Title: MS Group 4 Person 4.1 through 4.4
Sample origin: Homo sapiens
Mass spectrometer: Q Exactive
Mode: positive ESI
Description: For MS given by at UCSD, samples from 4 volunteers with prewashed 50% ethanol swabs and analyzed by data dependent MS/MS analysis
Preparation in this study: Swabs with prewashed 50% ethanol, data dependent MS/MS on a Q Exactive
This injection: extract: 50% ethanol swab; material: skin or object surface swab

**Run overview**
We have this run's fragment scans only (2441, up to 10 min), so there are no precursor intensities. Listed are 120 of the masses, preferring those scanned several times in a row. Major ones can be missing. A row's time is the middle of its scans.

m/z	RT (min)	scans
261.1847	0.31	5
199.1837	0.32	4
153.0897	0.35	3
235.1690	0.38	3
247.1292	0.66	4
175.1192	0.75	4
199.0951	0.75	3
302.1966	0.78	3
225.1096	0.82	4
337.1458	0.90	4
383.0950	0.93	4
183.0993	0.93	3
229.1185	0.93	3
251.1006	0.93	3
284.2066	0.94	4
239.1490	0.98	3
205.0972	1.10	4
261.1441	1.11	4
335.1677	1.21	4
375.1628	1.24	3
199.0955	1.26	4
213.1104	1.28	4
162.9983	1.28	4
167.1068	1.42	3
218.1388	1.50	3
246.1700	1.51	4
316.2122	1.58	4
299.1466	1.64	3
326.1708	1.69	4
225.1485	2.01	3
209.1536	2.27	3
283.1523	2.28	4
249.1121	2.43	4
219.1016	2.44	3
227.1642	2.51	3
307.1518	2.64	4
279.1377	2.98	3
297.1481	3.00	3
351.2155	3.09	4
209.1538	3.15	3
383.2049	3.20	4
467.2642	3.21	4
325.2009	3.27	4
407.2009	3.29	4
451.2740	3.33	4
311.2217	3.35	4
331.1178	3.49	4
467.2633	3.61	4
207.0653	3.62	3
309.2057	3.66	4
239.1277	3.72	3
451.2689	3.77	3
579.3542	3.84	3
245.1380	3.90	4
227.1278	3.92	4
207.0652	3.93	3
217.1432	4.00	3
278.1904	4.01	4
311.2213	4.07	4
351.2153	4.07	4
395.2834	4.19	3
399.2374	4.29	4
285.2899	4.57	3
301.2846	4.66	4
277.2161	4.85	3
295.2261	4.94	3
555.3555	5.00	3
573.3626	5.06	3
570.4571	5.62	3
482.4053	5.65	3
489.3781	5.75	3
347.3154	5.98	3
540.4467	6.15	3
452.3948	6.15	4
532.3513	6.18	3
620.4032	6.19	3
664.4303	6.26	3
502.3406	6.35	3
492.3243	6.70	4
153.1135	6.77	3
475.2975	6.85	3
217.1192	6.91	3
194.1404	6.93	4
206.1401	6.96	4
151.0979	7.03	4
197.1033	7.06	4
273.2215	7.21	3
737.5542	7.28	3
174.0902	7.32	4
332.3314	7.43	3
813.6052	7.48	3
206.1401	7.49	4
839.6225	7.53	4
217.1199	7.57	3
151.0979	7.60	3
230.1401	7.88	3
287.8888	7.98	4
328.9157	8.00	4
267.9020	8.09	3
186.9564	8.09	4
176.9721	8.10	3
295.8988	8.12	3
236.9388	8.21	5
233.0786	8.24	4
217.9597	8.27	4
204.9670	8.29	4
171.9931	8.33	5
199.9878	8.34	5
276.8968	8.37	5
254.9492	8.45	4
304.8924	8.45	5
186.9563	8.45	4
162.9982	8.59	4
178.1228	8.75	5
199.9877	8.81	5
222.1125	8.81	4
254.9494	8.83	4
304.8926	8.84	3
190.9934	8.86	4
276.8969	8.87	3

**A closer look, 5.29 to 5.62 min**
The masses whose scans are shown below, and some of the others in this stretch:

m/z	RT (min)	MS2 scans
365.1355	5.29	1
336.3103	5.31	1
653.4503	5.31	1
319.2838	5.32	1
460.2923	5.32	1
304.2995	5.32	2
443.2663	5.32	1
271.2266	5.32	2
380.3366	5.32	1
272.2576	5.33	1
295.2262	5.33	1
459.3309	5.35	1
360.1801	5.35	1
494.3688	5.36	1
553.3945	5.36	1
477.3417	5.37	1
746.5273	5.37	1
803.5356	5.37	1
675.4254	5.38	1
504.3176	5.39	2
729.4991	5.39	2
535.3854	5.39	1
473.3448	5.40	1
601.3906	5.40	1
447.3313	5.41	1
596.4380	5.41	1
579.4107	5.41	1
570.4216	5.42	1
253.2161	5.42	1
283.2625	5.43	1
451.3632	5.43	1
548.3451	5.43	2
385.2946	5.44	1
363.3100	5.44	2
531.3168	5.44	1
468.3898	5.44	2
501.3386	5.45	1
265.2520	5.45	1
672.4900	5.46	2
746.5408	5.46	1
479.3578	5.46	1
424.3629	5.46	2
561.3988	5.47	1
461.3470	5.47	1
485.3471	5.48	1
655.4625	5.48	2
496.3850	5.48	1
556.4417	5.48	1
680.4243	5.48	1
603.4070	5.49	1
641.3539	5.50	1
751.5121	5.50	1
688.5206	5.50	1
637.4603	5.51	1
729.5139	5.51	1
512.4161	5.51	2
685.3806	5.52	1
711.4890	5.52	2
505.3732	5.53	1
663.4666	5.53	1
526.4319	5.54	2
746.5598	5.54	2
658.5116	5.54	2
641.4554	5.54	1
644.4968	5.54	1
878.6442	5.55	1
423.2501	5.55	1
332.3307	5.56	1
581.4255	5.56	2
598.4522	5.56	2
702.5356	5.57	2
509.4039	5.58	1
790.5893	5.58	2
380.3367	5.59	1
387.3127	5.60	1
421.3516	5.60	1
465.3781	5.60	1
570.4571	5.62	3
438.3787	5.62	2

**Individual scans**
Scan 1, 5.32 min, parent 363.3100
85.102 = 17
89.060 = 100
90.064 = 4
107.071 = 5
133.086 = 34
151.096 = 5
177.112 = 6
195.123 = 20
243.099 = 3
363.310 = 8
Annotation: Ion formula C20H43O5+; adduct and structure open. Class: Organooxygen compounds.
Peaks: 363.310 C20H43O5+ precursor; 195.123 C8H19O5+; 151.096 C6H15O4+; 107.071 C4H11O3+; 85.102 C6H13+

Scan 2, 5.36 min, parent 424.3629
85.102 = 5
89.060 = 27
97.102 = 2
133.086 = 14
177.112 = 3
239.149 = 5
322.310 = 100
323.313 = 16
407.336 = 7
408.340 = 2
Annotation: Ion formula C22H50NO6+; adduct and structure open. Class: Organooxygen compounds.
Peaks: 407.336 C22H47O6+; 322.310 C21H40NO+; 239.149 C10H23O6+; 85.102 C6H13+

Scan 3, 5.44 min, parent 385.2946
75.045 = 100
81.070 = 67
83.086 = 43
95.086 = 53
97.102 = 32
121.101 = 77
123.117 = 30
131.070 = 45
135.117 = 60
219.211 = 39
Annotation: Ion formula probably C22H41O5+. Class: Glycerolipids.
Peaks: 219.211 C16H27+; 135.117 C10H15+; 131.070 C6H11O3+; 123.117 C9H15+; 121.101 C9H13+; 97.102 C7H13+; 95.086 C7H11+; 83.086 C6H11+; 81.070 C6H9+; 75.045 C3H7O2+

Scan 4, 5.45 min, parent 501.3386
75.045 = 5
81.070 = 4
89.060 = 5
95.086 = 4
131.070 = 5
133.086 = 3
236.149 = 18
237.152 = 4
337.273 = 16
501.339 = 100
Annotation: C25H50NaO8+; most likely C25H50O8 as [M+Na]+. No structure assigned. Class: Glycerolipids. This ion alone may not settle the call.
Peaks: 501.339 C25H50NaO8+ precursor; 337.273 C19H38NaO3+; 133.086 C6H13O3+; 131.070 C6H11O3+; 95.086 C7H11+; 89.060 C4H9O2+; 81.070 C6H9+; 75.045 C3H7O2+

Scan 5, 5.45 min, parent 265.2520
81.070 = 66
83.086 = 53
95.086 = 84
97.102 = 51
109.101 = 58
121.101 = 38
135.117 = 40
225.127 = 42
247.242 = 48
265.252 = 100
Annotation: Ion formula C18H33O+; adduct and structure open. Class: Fatty Acyls.
Peaks: 265.252 C18H33O+ precursor; 247.242 C18H31+; 135.117 C10H15+; 121.101 C9H13+; 109.101 C8H13+; 97.102 C7H13+; 95.086 C7H11+; 83.086 C6H11+; 81.070 C6H9+

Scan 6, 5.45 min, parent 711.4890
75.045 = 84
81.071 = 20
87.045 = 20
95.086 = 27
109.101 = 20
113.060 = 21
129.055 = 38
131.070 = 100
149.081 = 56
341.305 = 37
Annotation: Ion formula C36H71O13+; adduct and structure open. This ion alone may not settle the call.
Peaks: 341.305 C21H41O3+; 149.081 C6H13O4+; 131.070 C6H11O3+; 129.055 C6H9O3+; 113.060 C6H9O2+; 109.101 C8H13+; 95.086 C7H11+; 87.045 C4H7O2+; 81.071 C6H9+; 75.045 C3H7O2+

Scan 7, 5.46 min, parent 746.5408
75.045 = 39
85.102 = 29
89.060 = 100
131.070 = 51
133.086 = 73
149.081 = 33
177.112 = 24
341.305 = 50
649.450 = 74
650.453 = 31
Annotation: Low-mass fragments fit 89.060 C4H9O2+, 85.102 C6H13+, 75.045 C3H7O2+. No confident formula. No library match.

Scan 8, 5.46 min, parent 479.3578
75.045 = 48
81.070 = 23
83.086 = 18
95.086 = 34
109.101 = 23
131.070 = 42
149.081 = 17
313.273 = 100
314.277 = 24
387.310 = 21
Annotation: Elutes with scan 4, and the two masses fit one molecule, C25H50O8, as [M+Na]+ there and [M+H]+ here. So this ion is probably C25H51O8+.
Chance of each structure for C25H50O8 [M+H]+: 0.06 1,3-bis(2,3-dihydroxypropoxy)propan-2-yl hexadecanoate, CCCCCCCCCCCCCCCC(=O)OC(COCC(O)CO)COCC(O)CO; 0.05 CCCCCCCCCCCCCCCC(=O)OCC(O)COCC(O)COCC(O)CO (in silico); 0.89 something else
Peaks: 387.310 C22H43O5+; 313.273 C19H37O3+; 149.081 C6H13O4+; 131.070 C6H11O3+; 109.101 C8H13+; 95.086 C7H11+; 83.086 C6H11+; 81.070 C6H9+; 75.045 C3H7O2+

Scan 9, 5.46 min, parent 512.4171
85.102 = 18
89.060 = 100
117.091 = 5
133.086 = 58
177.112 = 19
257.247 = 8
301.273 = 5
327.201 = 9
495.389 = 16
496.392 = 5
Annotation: Ion formula C26H58NO8+; adduct and structure open.
Peaks: 495.389 C26H55O8+; 327.201 C14H31O8+; 257.247 C16H33O2+; 177.112 C8H17O4+; 133.086 C6H13O3+; 117.091 C6H13O2+; 89.060 C4H9O2+; 85.102 C6H13+

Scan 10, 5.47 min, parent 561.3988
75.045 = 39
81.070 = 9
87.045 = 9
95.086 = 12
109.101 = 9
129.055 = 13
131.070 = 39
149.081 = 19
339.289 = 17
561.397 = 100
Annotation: C30H57O9+; most likely C30H56O9 as [M+H]+. No structure assigned. Class: Glycerolipids.
Peaks: 561.397 C30H57O9+ precursor; 339.289 C21H39O3+; 149.081 C6H13O4+; 131.070 C6H11O3+; 129.055 C6H9O3+; 109.101 C8H13+; 95.086 C7H11+; 87.045 C4H7O2+; 81.070 C6H9+; 75.045 C3H7O2+

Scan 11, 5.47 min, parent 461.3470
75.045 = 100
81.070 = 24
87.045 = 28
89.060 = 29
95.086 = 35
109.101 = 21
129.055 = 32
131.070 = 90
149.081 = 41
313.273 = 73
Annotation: Elutes with scan 4, and together they fit one molecule, C25H50O8, as [M+Na]+ there and [M+H-H2O]+ here. The ion is then C25H49O7+.
Peaks: 313.273 C19H37O3+; 149.081 C6H13O4+; 131.070 C6H11O3+; 129.055 C6H9O3+; 109.101 C8H13+; 95.086 C7H11+; 87.045 C4H7O2+; 81.070 C6H9+; 75.045 C3H7O2+

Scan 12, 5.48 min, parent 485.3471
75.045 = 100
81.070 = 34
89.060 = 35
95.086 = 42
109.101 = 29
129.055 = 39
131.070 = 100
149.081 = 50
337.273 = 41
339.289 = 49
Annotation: C27H49O7+; most likely C27H48O7 as [M+H]+. No structure assigned.
Peaks: 339.289 C21H39O3+; 337.273 C21H37O3+; 149.081 C6H13O4+; 131.070 C6H11O3+; 129.055 C6H9O3+; 109.101 C8H13+; 95.086 C7H11+; 81.070 C6H9+; 75.045 C3H7O2+

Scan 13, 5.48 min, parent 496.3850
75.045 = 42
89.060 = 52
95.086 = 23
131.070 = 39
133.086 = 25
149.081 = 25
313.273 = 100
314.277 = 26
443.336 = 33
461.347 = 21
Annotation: Elutes with scan 4, and together they fit one molecule, C25H50O8, as [M+Na]+ there and [M+NH4]+ here. So this ion is probably C25H54NO8+.
Peaks: 461.347 C25H49O7+; 443.336 C25H47O6+; 149.081 C6H13O4+; 133.086 C6H13O3+; 131.070 C6H11O3+; 95.086 C7H11+; 89.060 C4H9O2+; 75.045 C3H7O2+

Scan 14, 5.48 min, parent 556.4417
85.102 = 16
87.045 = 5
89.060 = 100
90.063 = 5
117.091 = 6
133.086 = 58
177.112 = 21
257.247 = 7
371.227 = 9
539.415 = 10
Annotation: [M+NH4]+ of C28H58O9; a weak lead is Octaethylene glycol monododecyl ether, CCCCCCCCCCCCOCCOCCOCCOCCOCCOCCOCCOCCO or something close to it. Class: Organooxygen compounds.
Peaks: 539.415 C28H59O9+; 371.227 C16H35O9+; 257.247 C16H33O2+; 177.112 C8H17O4+; 133.086 C6H13O3+; 117.091 C6H13O2+; 89.060 C4H9O2+; 87.045 C4H7O2+; 85.102 C6H13+

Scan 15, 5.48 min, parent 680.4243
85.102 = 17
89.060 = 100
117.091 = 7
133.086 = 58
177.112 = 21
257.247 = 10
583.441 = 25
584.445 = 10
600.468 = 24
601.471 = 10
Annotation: [M+NH4]+ of C30H62O13S; a weak lead is CCCCCCCCCCCCOCCOCCOCCOCCOCCOCCOCCOCCOCCOS(=O)(=O)O or something close to it. Class: Organic sulfuric acids and derivatives.
Peaks: 583.441 C30H63O10+; 257.247 C16H33O2+; 177.112 C8H17O4+; 133.086 C6H13O3+; 117.091 C6H13O2+; 89.060 C4H9O2+; 85.102 C6H13+

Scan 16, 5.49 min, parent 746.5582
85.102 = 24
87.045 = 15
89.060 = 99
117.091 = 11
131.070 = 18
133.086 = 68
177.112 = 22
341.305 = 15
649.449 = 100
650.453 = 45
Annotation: Ion formula probably C37H80NO13+. A better scan would help confirm this.
Chance of each structure for C37H76O13 [M+NH4]+: 0.20 CCCCCCCCCCCCCOCCOCCOCCOCCOCCOCCOCCOCCOCCOCCOCCOCCO; 0.80 something else
Peaks: 341.305 C21H41O3+; 177.112 C8H17O4+; 133.086 C6H13O3+; 131.070 C6H11O3+; 117.091 C6H13O2+; 89.060 C4H9O2+; 87.045 C4H7O2+; 85.102 C6H13+

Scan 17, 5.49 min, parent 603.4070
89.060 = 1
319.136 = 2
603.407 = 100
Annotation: C30H60NaO10+; most likely C30H60O10 as [M+Na]+. No structure assigned. Class: Glycerolipids. This ion alone may not settle the call.
Peaks: 603.407 C30H60NaO10+ precursor; 319.136 C12H24NaO8+; 89.060 C4H9O2+

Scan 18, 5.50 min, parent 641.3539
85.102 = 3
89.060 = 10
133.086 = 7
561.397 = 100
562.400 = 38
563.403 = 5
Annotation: [M+Na]+ of C28H58O12S; a weak lead is CCCCCCCCCCCCOCCOCCOCCOCCOCCOCCOCCOCCOS(=O)(=O)O or something close to it. This ion alone may not settle the call.
Peaks: 561.397 C28H58NaO9+; 133.086 C6H13O3+; 89.060 C4H9O2+

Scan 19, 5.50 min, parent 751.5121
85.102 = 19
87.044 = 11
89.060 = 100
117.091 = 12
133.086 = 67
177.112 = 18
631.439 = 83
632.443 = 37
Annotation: Low-mass fragments fit 117.091 C6H13O2+, 89.060 C4H9O2+, 87.044 C4H7O2+, 85.102 C6H13+. No confident formula. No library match.

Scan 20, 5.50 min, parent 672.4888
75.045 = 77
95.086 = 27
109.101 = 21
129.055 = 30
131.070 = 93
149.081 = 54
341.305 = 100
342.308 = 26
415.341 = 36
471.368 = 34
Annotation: [M+NH4]+ of C33H66O12; a weak lead is CCCCCCCCCCCCCCCCCC(=O)OCC(O)COCC(O)COCC(O)COCC(O)COCC(O)CO or something close to it. Class: Glycerolipids.
Chance of each structure for C33H66O12 [M+NH4]+: 0.35 CCCCCCCCCCCCCCCCCC(=O)OCC(O)COCC(O)COCC(O)COCC(O)COCC(O)CO; 0.03 CC(C)CCCCCCCCCCCCCCC(=O)OCC(O)COCC(O)COCC(O)COCC(O)COCC(O)CO (in silico); 0.62 something else
Peaks: 341.305 C21H41O3+; 149.081 C6H13O4+; 131.070 C6H11O3+; 129.055 C6H9O3+; 109.101 C8H13+; 95.086 C7H11+; 75.045 C3H7O2+

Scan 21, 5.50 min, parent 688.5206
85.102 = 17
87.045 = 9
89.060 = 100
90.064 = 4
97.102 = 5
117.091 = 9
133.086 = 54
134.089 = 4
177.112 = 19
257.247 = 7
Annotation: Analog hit: Polidocanol | CCCCCCCCCCCCOCCOCCOCCOCCOCCOCCOCCOCCOCCO | [M+NH4]+ | delta +88.0524 | +C4H8O2. Ion C34H74NO12+, neutral C34H70O12. The formula is firmer than the structure.
Peaks: 257.247 C16H33O2+; 177.112 C8H17O4+; 133.086 C6H13O3+; 117.091 C6H13O2+; 97.102 C7H13+; 89.060 C4H9O2+; 87.045 C4H7O2+; 85.102 C6H13+

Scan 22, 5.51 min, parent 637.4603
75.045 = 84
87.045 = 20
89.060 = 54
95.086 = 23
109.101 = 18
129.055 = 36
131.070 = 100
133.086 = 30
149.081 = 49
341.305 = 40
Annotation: Low-mass fragments fit 129.055 C6H9O3+, 109.101 C8H13+, 95.086 C7H11+, 89.060 C4H9O2+, 87.045 C4H7O2+, 75.045 C3H7O2+. No confident formula. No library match.

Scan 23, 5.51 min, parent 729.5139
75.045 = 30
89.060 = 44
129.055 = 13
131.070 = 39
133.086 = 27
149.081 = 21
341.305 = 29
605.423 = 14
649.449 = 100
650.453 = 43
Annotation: Low-mass fragments fit 129.055 C6H9O3+, 89.060 C4H9O2+, 75.045 C3H7O2+. No confident formula. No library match.

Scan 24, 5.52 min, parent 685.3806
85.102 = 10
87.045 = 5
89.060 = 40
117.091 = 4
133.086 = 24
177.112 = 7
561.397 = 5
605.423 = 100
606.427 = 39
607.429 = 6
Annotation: Comes out with scan 15, and the two masses fit one molecule, C30H62O13S, as [M+NH4]+ there and [M+Na]+ here. The ion is then C30H62NaO13S+.
Chance of each structure for C30H62O13S [M+Na]+: 0.48 CCCCCCCCCCCCOCCOCCOCCOCCOCCOCCOCCOCCOCCOS(=O)(=O)O; 0.52 something else
Peaks: 605.423 C30H62NaO10+; 561.397 C28H58NaO9+; 177.112 C8H17O4+; 133.086 C6H13O3+; 89.060 C4H9O2+; 87.045 C4H7O2+; 85.102 C6H13+

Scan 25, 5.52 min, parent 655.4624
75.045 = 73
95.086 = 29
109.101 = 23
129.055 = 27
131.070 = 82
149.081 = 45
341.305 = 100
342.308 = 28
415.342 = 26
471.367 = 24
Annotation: Elutes with scan 20, and together they fit one molecule, C33H66O12, as [M+NH4]+ there and [M+H]+ here. [M+H]+ of C33H66O12; a weak lead is CCCCCCCCCCCCCCCCCC(=O)OCC(O)COCC(O)COCC(O)COCC(O)COCC(O)CO or something close to it.
Chance of each structure for C33H66O12 [M+H]+: 0.32 CCCCCCCCCCCCCCCCCC(=O)OCC(O)COCC(O)COCC(O)COCC(O)COCC(O)CO; 0.03 CC(C)CCCCCCCCCCCCCCC(=O)OCC(O)COCC(O)COCC(O)COCC(O)COCC(O)CO (in silico); 0.65 something else
Peaks: 415.342 C24H47O5+; 341.305 C21H41O3+; 149.081 C6H13O4+; 131.070 C6H11O3+; 129.055 C6H9O3+; 109.101 C8H13+; 95.086 C7H11+; 75.045 C3H7O2+

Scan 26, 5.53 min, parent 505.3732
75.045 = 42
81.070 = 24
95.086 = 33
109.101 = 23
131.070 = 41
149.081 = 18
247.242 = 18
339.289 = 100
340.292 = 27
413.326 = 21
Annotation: C27H53O8+; most likely C27H52O8 as [M+H]+. No structure assigned. Class: Glycerolipids.
Chance of each structure for C27H52O8 [M+H]+: 0.21 CCCCCCCCC=CCCCCCCCC(=O)OCC(O)COCC(O)COCC(O)CO; 0.03 CCCCCCCCC=CCCCCCCCC(=O)OC(COCC(O)CO)COCC(O)CO; 0.76 something else
Peaks: 413.326 C24H45O5+; 339.289 C21H39O3+; 247.242 C18H31+; 149.081 C6H13O4+; 131.070 C6H11O3+; 109.101 C8H13+; 95.086 C7H11+; 81.070 C6H9+; 75.045 C3H7O2+

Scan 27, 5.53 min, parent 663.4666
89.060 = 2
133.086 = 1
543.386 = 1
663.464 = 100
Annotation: [M+Na]+ of C33H68O11; a weak lead is C13-Alcohol-10-ethoxylate, CCCCCCCCCCCCCOCCOCCOCCOCCOCCOCCOCCOCCOCCOCCO or something close to it. This ion alone may not settle the call.
Peaks: 663.464 C33H68NaO11+ precursor; 543.386 C28H56NaO8+; 133.086 C6H13O3+; 89.060 C4H9O2+

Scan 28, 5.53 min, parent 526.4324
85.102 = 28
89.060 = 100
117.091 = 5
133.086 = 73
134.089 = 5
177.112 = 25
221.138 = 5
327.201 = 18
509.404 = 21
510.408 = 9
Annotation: C27H60NO8+; most likely C27H56O8 as [M+NH4]+. No structure assigned. Class: Organooxygen compounds.
Chance of each structure for C27H56O8 [M+NH4]+: 0.19 CCCCCCCCCCCCCOCCOCCOCCOCCOCCOCCOCCO; 0.10 CCCCCCCCCCCC(C)OCCOCCOCCOCCOCCOCCOCCO (in silico); 0.71 something else
Peaks: 509.404 C27H57O8+; 327.201 C14H31O8+; 117.091 C6H13O2+; 85.102 C6H13+

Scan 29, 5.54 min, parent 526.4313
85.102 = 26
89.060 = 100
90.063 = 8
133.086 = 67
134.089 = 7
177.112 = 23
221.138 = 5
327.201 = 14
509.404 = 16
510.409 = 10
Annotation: C27H60NO8+; most likely C27H56O8 as [M+NH4]+. No structure assigned. Class: Organooxygen compounds.
Chance of each structure for C27H56O8 [M+NH4]+: 0.19 CCCCCCCCCCCCCOCCOCCOCCOCCOCCOCCOCCO; 0.10 CCCCCCCCCCCC(C)OCCOCCOCCOCCOCCOCCOCCO (in silico); 0.71 something else
Peaks: 509.404 C27H57O8+; 327.201 C14H31O8+; 85.102 C6H13+

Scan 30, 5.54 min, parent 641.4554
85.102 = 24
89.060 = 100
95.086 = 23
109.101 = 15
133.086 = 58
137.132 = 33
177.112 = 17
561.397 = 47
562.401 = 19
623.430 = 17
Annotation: Low-mass fragments fit 137.132 C10H17+, 109.101 C8H13+, 95.086 C7H11+, 89.060 C4H9O2+, 85.102 C6H13+. No confident formula. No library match.

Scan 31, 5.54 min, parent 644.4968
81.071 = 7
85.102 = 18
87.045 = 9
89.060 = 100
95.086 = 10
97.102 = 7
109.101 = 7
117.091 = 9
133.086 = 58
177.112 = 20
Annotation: [M+NH4]+ of C32H66O11; a weak lead is CCCCCCCCCCCCOCCOCCOCCOCCOCCOCCOCCOCCOCCOCCO or something close to it. Class: Organooxygen compounds.
Peaks: 177.112 C8H17O4+; 133.086 C6H13O3+; 117.091 C6H13O2+; 109.101 C8H13+; 97.102 C7H13+; 95.086 C7H11+; 89.060 C4H9O2+; 87.045 C4H7O2+; 85.102 C6H13+; 81.071 C6H9+

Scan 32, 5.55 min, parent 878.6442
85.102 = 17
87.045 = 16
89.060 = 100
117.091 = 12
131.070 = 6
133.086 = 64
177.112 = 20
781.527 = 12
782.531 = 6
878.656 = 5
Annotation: C43H92NO16+; most likely C43H88O16 as [M+NH4]+. No structure assigned.
Chance of each structure for C43H88O16 [M+NH4]+: 0.36 CCCCCCCCCCCCCOCCOCCOCCOCCOCCOCCOCCOCCOCCOCCOCCOCCOCCOCCOCCO; 0.07 CC(C)CCCCCCCCCCOCCOCCOCCOCCOCCOCCOCCOCCOCCOCCOCCOCCOCCOCCOCCO; 0.57 something else
Peaks: 177.112 C8H17O4+; 133.086 C6H13O3+; 131.070 C6H11O3+; 117.091 C6H13O2+; 89.060 C4H9O2+; 87.045 C4H7O2+; 85.102 C6H13+

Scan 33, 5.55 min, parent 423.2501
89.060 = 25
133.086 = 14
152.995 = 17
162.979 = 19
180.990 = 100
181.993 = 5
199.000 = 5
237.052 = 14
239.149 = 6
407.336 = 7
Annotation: Tentatively dibutyl 2-dibutoxyphosphorylbutanedioate, CCCCOC(=O)CC(C(=O)OCCCC)P(=O)(OCCCC)OCCCC (C20H39O7P, [M+H]+).
Chance of each structure for C20H39O7P [M+H]+: 0.54 dibutyl 2-dibutoxyphosphorylbutanedioate, CCCCOC(=O)CC(C(=O)OCCCC)P(=O)(OCCCC)OCCCC; 0.46 something else
Peaks: 237.052 C8H14O6P+; 199.000 C4H8O7P+; 180.990 C4H6O6P+; 162.979 C4H4O5P+; 152.995 C3H6O5P+; 133.086 C6H13O3+; 89.060 C4H9O2+

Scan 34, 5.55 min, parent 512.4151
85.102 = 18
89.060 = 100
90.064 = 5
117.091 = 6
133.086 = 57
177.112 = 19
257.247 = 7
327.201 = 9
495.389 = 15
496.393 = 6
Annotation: [M+NH4]+ of C26H54O8; probably Dodecylheptaglycol, CCCCCCCCCCCCOCCOCCOCCOCCOCCOCCOCCO or a near isomer. Class: Organooxygen compounds.
Peaks: 495.389 C26H55O8+; 327.201 C14H31O8+; 257.247 C16H33O2+; 177.112 C8H17O4+; 133.086 C6H13O3+; 117.091 C6H13O2+; 89.060 C4H9O2+; 85.102 C6H13+

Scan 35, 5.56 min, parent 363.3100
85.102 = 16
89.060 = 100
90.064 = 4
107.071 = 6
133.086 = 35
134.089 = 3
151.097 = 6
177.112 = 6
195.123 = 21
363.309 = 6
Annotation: Ion formula C20H43O5+; adduct and structure open. Class: Organooxygen compounds.
Peaks: 363.309 C20H43O5+ precursor; 195.123 C8H19O5+; 151.097 C6H15O4+; 107.071 C4H11O3+; 85.102 C6H13+

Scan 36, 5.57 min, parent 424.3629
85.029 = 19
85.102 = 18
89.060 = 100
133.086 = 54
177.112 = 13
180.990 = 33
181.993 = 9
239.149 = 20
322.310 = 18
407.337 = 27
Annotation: [M+NH4]+ of C22H46O6; probably Laureth-5, CCCCCCCCCCCCOCCOCCOCCOCCOCCO or a near isomer. Class: Organooxygen compounds.
Peaks: 407.337 C22H47O6+; 322.310 C21H40NO+; 239.149 C10H23O6+; 85.102 C6H13+; 85.029 C4H5O2+

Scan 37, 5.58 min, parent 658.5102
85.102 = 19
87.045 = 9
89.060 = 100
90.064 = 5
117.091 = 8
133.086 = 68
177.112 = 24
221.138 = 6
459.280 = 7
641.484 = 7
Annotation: Appears at about the same time as scan 27, and the two masses fit one molecule, C33H68O11, as [M+Na]+ there and [M+NH4]+ here. The ion is then C33H72NO11+.
Peaks: 641.484 C33H69O11+; 221.138 C10H21O5+; 177.112 C8H17O4+; 133.086 C6H13O3+; 117.091 C6H13O2+; 89.060 C4H9O2+; 87.045 C4H7O2+; 85.102 C6H13+

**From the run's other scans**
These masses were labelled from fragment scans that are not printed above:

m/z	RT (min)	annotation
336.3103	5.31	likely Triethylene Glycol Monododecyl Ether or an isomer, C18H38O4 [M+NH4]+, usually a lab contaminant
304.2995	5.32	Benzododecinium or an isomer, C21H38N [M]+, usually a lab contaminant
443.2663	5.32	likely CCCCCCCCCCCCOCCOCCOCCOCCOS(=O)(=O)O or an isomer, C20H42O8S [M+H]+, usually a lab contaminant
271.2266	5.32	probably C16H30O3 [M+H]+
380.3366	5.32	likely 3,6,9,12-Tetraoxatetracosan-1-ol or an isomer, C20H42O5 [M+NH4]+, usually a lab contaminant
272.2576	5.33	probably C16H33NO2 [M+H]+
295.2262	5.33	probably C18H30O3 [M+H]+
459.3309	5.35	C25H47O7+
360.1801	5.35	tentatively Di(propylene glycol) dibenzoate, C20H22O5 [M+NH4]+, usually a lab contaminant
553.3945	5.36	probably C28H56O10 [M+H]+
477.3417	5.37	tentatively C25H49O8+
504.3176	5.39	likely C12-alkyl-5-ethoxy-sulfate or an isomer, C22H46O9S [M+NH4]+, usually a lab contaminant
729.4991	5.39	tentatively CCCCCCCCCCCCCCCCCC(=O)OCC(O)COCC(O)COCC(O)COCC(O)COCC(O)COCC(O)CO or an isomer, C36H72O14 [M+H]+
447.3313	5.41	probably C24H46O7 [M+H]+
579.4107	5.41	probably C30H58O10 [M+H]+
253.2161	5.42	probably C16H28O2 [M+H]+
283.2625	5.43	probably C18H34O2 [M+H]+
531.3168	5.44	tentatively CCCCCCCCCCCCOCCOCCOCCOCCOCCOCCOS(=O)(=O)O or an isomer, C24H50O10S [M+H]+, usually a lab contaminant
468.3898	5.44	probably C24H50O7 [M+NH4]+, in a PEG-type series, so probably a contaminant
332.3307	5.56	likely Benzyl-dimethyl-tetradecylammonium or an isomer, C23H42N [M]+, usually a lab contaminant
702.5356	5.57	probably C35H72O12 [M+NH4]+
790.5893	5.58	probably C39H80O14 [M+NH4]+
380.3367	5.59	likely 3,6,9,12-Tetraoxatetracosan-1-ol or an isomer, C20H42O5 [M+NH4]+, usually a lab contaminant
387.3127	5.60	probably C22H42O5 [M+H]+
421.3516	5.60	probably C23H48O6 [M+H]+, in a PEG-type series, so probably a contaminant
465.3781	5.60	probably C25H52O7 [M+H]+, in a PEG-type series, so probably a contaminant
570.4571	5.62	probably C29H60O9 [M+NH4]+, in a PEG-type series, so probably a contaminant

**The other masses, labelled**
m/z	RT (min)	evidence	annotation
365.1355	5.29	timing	probably [M+Na]+ of the molecule that gives 360.1801 (tentatively Di(propylene glycol) dibenzoate), usually a lab contaminant
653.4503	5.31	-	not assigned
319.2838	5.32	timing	probably [M+H]+ of the molecule that gives 336.3103 (likely Triethylene Glycol Monododecyl Ether or an isomer), usually a lab contaminant
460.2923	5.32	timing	probably [M+NH4]+ of the molecule that gives 443.2663 (likely CCCCCCCCCCCCOCCOCCOCCOCCOS(=O)(=O)O or an isomer), usually a lab contaminant
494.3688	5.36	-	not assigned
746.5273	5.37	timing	probably [M+NH4]+ of the molecule that gives 729.4991 (C36H72O14)
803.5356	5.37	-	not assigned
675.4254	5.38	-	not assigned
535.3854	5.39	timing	probably [M+H-H2O]+ of the molecule that gives 553.3945 (C28H56O10)
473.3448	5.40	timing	probably [M+Na]+ of the molecule that gives 468.3898 (C24H50O7), in a PEG-type series, so probably a contaminant
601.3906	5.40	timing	probably [M+Na]+ of the molecule that gives 579.4107 (C30H58O10)
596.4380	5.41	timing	probably [M+NH4]+ of the molecule that gives 579.4107 (C30H58O10)
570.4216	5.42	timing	probably [M+NH4]+ of the molecule that gives 553.3945 (C28H56O10)
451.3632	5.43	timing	probably [M+H]+ of the molecule that gives 468.3898 (C24H50O7), in a PEG-type series, so probably a contaminant
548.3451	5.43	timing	probably [M+NH4]+ of the molecule that gives 531.3168 (tentatively CCCCCCCCCCCCOCCOCCOCCOCCOCCOCCOS(=O)(=O)O or an isomer), usually a lab contaminant
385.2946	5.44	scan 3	tentatively C22H41O5+
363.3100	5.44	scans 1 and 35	C20H43O5+
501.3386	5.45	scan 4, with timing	probably [M+Na]+ of the molecule that gives 479.3578 (C25H50O8)
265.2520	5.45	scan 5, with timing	probably [M+H-H2O]+ of the molecule that gives 283.2625 (C18H34O2)
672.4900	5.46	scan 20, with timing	probably [M+NH4]+ of the molecule that gives 655.4625 (C33H66O12), usually a lab contaminant
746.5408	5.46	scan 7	not assigned
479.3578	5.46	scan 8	probably C25H50O8 [M+H]+
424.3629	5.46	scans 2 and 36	likely Laureth-5 or an isomer, C22H46O6 [M+NH4]+, usually a lab contaminant
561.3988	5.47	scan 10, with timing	probably C30H56O9 [M+H]+, though it may just be [M+Na]+ of the molecule that gives 556.4417 (tentatively Octaethylene glycol monododecyl ether or an isomer), usually a lab contaminant
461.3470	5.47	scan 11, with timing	probably [M+H-H2O]+ of the molecule that gives 479.3578 (C25H50O8)
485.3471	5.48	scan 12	probably C27H48O7 [M+H]+
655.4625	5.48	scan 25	tentatively CCCCCCCCCCCCCCCCCC(=O)OCC(O)COCC(O)COCC(O)COCC(O)COCC(O)CO or an isomer, C33H66O12 [M+H]+, usually a lab contaminant
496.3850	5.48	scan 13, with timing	probably [M+NH4]+ of the molecule that gives 479.3578 (C25H50O8)
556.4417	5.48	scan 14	tentatively Octaethylene glycol monododecyl ether or an isomer, C28H58O9 [M+NH4]+, usually a lab contaminant
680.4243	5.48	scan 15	tentatively CCCCCCCCCCCCOCCOCCOCCOCCOCCOCCOCCOCCOCCOS(=O)(=O)O or an isomer, C30H62O13S [M+NH4]+, usually a lab contaminant
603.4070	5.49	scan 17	probably C30H60O10 [M+Na]+
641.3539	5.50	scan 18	tentatively CCCCCCCCCCCCOCCOCCOCCOCCOCCOCCOCCOCCOS(=O)(=O)O or an isomer, C28H58O12S [M+Na]+, usually a lab contaminant
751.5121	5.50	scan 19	not assigned
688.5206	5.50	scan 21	probably C34H70O12 [M+NH4]+
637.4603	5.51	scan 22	not assigned
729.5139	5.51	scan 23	not assigned
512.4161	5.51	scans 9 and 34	likely Dodecylheptaglycol or an isomer, C26H54O8 [M+NH4]+, usually a lab contaminant
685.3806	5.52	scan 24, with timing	probably [M+Na]+ of the molecule that gives 680.4243 (C30H62O13S), usually a lab contaminant
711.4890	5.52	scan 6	probably C36H71O13+
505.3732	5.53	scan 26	probably C27H52O8 [M+H]+
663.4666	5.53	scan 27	tentatively C13-Alcohol-10-ethoxylate or an isomer, C33H68O11 [M+Na]+, usually a lab contaminant
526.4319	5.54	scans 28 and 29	probably C27H56O8 [M+NH4]+, in a PEG-type series, so probably a contaminant
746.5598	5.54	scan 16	tentatively C37H80NO13+
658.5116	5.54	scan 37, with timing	probably [M+NH4]+ of the molecule that gives 663.4666 (tentatively C13-Alcohol-10-ethoxylate or an isomer), usually a lab contaminant
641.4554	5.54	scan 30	not assigned
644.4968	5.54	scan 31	tentatively CCCCCCCCCCCCOCCOCCOCCOCCOCCOCCOCCOCCOCCOCCO or an isomer, C32H66O11 [M+NH4]+, usually a lab contaminant
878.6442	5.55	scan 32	probably C43H88O16 [M+NH4]+
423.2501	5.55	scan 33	tentatively dibutyl 2-dibutoxyphosphorylbutanedioate, C20H39O7P [M+H]+, usually a lab contaminant
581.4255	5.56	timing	probably [M+H]+ of the molecule that gives 603.4070 (C30H60O10)
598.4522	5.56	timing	probably [M+NH4]+ of the molecule that gives 603.4070 (C30H60O10)
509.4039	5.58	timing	probably [M+H]+ of the molecule that gives 526.4319 (C27H56O8), in a PEG-type series, so probably a contaminant
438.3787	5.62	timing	probably [M+NH4]+ of the molecule that gives 421.3516 (C23H48O6), in a PEG-type series, so probably a contaminant

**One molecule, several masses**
- At 5.31 min, 2 masses probably come from one molecule, likely Triethylene Glycol Monododecyl Ether or an isomer (C18H38O4), usually a lab contaminant: 336.3103 [M+NH4]+ and 319.2838 [M+H]+.
- At 5.32 min, 2 masses probably come from one molecule, likely CCCCCCCCCCCCOCCOCCOCCOCCOS(=O)(=O)O or an isomer (C20H42O8S), usually a lab contaminant: 443.2663 [M+H]+ and 460.2923 [M+NH4]+.
- At 5.35 min, 2 masses probably come from one molecule, tentatively Di(propylene glycol) dibenzoate (C20H22O5), usually a lab contaminant: 360.1801 [M+NH4]+ and 365.1355 [M+Na]+.
- At 5.36 min, 3 masses probably come from one molecule, C28H56O10: 553.3945 [M+H]+, 570.4216 [M+NH4]+ and 535.3854 [M+H-H2O]+.
- At 5.39 min, 2 masses probably come from one molecule, tentatively CCCCCCCCCCCCCCCCCC(=O)OCC(O)COCC(O)COCC(O)COCC(O)COCC(O)COCC(O)CO or an isomer (C36H72O14): 729.4991 [M+H]+ and 746.5273 [M+NH4]+.
- At 5.41 min, 3 masses probably come from one molecule, C30H58O10: 579.4107 [M+H]+, 601.3906 [M+Na]+ and 596.4380 [M+NH4]+.
- At 5.43 min, 2 masses probably come from one molecule, C18H34O2: 283.2625 [M+H]+ and 265.2520 [M+H-H2O]+.
- At 5.44 min, 2 masses probably come from one molecule, tentatively CCCCCCCCCCCCOCCOCCOCCOCCOCCOCCOS(=O)(=O)O or an isomer (C24H50O10S), usually a lab contaminant: 531.3168 [M+H]+ and 548.3451 [M+NH4]+.
- At 5.44 min, 3 masses probably come from one molecule, C24H50O7, in a PEG-type series, so probably a contaminant: 468.3898 [M+NH4]+, 451.3632 [M+H]+ and 473.3448 [M+Na]+.
- At 5.46 min, 4 masses probably come from one molecule, C25H50O8: 479.3578 [M+H]+, 501.3386 [M+Na]+, 496.3850 [M+NH4]+ and 461.3470 [M+H-H2O]+.
- At 5.48 min, 2 masses probably come from one molecule, tentatively CCCCCCCCCCCCCCCCCC(=O)OCC(O)COCC(O)COCC(O)COCC(O)COCC(O)CO or an isomer (C33H66O12), usually a lab contaminant: 655.4625 [M+H]+ and 672.4900 [M+NH4]+.
- At 5.48 min, 2 masses probably come from one molecule, tentatively CCCCCCCCCCCCOCCOCCOCCOCCOCCOCCOCCOCCOCCOS(=O)(=O)O or an isomer (C30H62O13S), usually a lab contaminant: 680.4243 [M+NH4]+ and 685.3806 [M+Na]+.
- At 5.49 min, 3 masses probably come from one molecule, C30H60O10: 603.4070 [M+Na]+, 581.4255 [M+H]+ and 598.4522 [M+NH4]+.
- At 5.53 min, 2 masses probably come from one molecule, tentatively C13-Alcohol-10-ethoxylate or an isomer (C33H68O11), usually a lab contaminant: 663.4666 [M+Na]+ and 658.5116 [M+NH4]+.
- At 5.54 min, 2 masses probably come from one molecule, C27H56O8, in a PEG-type series, so probably a contaminant: 526.4319 [M+NH4]+ and 509.4039 [M+H]+.
- At 5.60 min, 2 masses probably come from one molecule, C23H48O6, in a PEG-type series, so probably a contaminant: 421.3516 [M+H]+ and 438.3787 [M+NH4]+.